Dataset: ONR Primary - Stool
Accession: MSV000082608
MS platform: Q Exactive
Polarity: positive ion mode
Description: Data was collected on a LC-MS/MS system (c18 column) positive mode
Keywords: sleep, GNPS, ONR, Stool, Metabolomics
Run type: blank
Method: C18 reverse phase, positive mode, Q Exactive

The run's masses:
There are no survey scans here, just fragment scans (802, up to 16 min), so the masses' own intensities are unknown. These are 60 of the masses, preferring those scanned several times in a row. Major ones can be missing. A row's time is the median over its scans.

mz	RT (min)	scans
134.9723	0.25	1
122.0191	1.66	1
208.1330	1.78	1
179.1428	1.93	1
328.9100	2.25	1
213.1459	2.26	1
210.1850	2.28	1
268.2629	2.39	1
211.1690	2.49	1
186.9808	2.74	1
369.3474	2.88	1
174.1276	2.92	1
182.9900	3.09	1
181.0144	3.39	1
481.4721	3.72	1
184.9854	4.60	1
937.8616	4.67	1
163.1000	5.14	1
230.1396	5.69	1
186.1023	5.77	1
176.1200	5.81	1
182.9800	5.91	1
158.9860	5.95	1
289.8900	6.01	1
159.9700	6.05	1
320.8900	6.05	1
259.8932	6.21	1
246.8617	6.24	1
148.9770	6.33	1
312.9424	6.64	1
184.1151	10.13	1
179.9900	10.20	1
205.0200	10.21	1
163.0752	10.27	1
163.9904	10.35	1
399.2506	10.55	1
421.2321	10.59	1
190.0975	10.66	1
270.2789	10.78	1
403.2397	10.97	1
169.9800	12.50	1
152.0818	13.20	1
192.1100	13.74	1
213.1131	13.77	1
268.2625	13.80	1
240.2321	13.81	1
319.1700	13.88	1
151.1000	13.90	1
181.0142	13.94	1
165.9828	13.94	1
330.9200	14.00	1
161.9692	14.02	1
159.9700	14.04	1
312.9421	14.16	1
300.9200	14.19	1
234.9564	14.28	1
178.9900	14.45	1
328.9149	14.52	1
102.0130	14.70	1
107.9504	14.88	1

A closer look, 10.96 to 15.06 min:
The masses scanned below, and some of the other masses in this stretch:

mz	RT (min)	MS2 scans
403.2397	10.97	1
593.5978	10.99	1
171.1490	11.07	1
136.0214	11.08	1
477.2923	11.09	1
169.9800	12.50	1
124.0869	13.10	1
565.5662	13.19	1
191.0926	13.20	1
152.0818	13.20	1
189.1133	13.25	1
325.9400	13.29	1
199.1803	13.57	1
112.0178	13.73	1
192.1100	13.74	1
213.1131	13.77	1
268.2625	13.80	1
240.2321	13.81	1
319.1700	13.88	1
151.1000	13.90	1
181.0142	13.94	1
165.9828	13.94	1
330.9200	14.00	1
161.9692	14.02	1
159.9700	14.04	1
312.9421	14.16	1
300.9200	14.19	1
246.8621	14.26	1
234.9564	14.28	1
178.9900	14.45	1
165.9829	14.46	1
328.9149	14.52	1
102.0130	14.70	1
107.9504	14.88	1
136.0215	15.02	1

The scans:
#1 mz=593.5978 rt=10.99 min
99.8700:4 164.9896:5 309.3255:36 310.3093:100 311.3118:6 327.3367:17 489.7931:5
Tentatively CCCCCCCCCCCCCCCCCC(=O)NCCNC(=O)CCCCCCCCCCCCCCCCC or a related isomer (C38H76N2O2, [M+H]+). (p = 0.52). Likely class: Fatty Acyls.
Fragment ions:
  309.3255 = C20H41N2+
  310.3093 = C20H40NO+
  327.3367 = C20H43N2O+
Chance of each structure for C38H76N2O2 [M+H]+:
  CCCCCCCCCCCCCCCCCC(=O)NCCNC(=O)CCCCCCCCCCCCCCCCC 47%
  other 53%

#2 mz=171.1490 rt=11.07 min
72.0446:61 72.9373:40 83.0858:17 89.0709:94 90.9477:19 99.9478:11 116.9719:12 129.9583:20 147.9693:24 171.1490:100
Ion formula probably C9H19N2O+. This spectrum alone may not be enough to confirm it. (p = 0.67).
Fragment ions:
  72.0446 = C3H6NO+ (loss of C6H13N)
  83.0858 = C6H11+ (loss of C3H8N2O)
  89.0709 = C3H9N2O+ (loss of C6H10)
  171.1490 = C9H19N2O+ (precursor)
Chance of each structure for C9H18N2O [M+H]+:
  3-Cyclohexyl-1,1-dimethylurea, CN(C)C(=O)NC1CCCCC1 37%
  other 63%

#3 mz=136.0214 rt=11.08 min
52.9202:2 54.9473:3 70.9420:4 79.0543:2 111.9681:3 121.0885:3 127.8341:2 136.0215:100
Likely inorganic or metal-containing ion. (p = 0.80)

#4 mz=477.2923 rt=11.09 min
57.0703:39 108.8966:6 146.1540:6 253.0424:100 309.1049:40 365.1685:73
Ion formula probably C28H43FO3P+. (p = 0.62).
Fragment ions:
  57.0703 = C4H9+
  309.1049 = C16H19FO3P+ (loss of C12H24)
  365.1685 = C20H27FO3P+ (loss of C8H16)
Chance of each structure for C28H42FO3P [M+H]+:
  CC(C)(C)c1ccc(OP(=O)(F)Oc2ccc(C(C)(C)C)cc2C(C)(C)C)c(C(C)(C)C)c1 31%
  other 69%

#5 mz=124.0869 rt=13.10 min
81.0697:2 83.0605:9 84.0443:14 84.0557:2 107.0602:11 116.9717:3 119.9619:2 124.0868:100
Ion formula C6H10N3+; adduct and structure open. (p = 1.00). Likely class: Diazines.
Fragment ions:
  83.0605 = C4H7N2+ (loss of C2H3N)
  84.0557 = C3H6N3+ (loss of C3H4)
  107.0602 = C6H7N2+ (loss of NH3)
  124.0868 = C6H10N3+ (precursor)

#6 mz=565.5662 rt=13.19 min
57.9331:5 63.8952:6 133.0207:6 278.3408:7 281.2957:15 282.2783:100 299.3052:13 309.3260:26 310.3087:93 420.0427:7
Tentatively N-[2-(hexadecanoylamino)ethyl]octadecanamide, CCCCCCCCCCCCCCCCCC(=O)NCCNC(=O)CCCCCCCCCCCCCCC or a related isomer (C36H72N2O2, [M+H]+). (p = 0.52).
Fragment ions:
  281.2957 = C18H37N2+
  282.2783 = C18H36NO+
  299.3052 = C18H39N2O+
  309.3260 = C20H41N2+
Chance of each structure for C36H72N2O2 [M+H]+:
  N-[2-(hexadecanoylamino)ethyl]octadecanamide, CCCCCCCCCCCCCCCCCC(=O)NCCNC(=O)CCCCCCCCCCCCCCC 42%
  other 58%

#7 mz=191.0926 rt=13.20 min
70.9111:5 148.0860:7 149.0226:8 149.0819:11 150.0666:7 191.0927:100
Ion formula probably C9H11N4O+. This spectrum alone may not be enough to confirm it. (p = 0.69).
Fragment ions:
  148.0860 = C8H10N3+ (loss of HNCO)
  149.0819 = C7H9N4+ (loss of C2H2O)
  150.0666 = C7H8N3O+ (loss of C2H3N)
  191.0927 = C9H11N4O+ (precursor)

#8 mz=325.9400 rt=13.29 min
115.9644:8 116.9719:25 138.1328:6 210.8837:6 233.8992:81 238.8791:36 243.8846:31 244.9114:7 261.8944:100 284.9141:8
Likely inorganic or metal-containing ion. (p = 0.80)

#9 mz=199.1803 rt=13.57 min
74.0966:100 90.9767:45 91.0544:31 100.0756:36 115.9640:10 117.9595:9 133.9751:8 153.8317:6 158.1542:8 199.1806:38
Ion formula probably C11H23N2O+. (p = 0.61).
Fragment ions:
  74.0966 = C4H12N+ (loss of C7H11NO)
  91.0544 = C7H7+
  100.0756 = C5H10NO+ (loss of C6H13N)
  158.1542 = C9H20NO+ (loss of C2H3N)
  199.1806 = C11H23N2O+ (precursor)
Chance of each structure for C11H22N2O [M+H]+:
  3-cyclohexyl-1,1-diethylurea, CCN(CC)C(=O)NC1CCCCC1 29%
  other 71%

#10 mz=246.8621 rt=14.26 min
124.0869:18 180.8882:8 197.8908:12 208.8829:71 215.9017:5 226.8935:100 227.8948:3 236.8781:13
Likely inorganic or metal-containing ion. (p = 0.80)

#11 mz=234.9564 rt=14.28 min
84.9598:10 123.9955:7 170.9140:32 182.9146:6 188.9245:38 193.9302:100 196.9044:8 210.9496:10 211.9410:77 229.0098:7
Likely inorganic or metal-containing ion. (p = 0.80)

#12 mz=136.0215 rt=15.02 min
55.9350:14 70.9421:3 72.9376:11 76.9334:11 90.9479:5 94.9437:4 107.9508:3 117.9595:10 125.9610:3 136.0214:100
Likely inorganic or metal-containing ion. (p = 0.80)

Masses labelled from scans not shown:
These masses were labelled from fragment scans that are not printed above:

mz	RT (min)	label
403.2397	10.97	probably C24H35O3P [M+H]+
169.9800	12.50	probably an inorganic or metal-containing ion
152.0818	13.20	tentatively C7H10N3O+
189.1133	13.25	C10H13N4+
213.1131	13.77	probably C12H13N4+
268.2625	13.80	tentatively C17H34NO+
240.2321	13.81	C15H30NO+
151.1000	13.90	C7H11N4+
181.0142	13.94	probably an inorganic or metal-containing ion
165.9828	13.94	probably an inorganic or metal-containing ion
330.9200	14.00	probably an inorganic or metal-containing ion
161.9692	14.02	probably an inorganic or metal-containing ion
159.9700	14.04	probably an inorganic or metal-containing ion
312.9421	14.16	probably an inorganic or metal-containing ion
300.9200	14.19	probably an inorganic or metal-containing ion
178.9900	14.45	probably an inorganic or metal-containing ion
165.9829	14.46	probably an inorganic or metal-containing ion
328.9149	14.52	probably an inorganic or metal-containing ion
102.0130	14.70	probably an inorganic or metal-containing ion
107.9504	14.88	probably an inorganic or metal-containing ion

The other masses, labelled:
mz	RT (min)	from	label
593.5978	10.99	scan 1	tentatively CCCCCCCCCCCCCCCCCC(=O)NCCNC(=O)CCCCCCCCCCCCCCCCC or an isomer, C38H76N2O2 [M+H]+, usually a lab contaminant
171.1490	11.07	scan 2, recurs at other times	tentatively C9H19N2O+ (perhaps background, or a peak's tail)
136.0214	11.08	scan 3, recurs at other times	probably an inorganic or metal-containing ion (perhaps background, or a peak's tail)
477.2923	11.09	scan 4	tentatively C28H43FO3P+
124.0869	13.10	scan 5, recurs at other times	C6H10N3+ (perhaps background, or a peak's tail)
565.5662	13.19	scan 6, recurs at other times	tentatively N-[2-(hexadecanoylamino)ethyl]octadecanamide or an isomer, C36H72N2O2 [M+H]+, usually a lab contaminant (perhaps background, or a peak's tail)
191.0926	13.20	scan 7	tentatively C9H11N4O+
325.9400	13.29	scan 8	probably an inorganic or metal-containing ion
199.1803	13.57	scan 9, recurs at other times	tentatively C11H23N2O+ (perhaps background, or a peak's tail)
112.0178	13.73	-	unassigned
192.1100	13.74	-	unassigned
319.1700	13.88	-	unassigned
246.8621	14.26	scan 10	probably an inorganic or metal-containing ion
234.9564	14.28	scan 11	probably an inorganic or metal-containing ion
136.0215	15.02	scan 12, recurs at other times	probably an inorganic or metal-containing ion (perhaps background, or a peak's tail)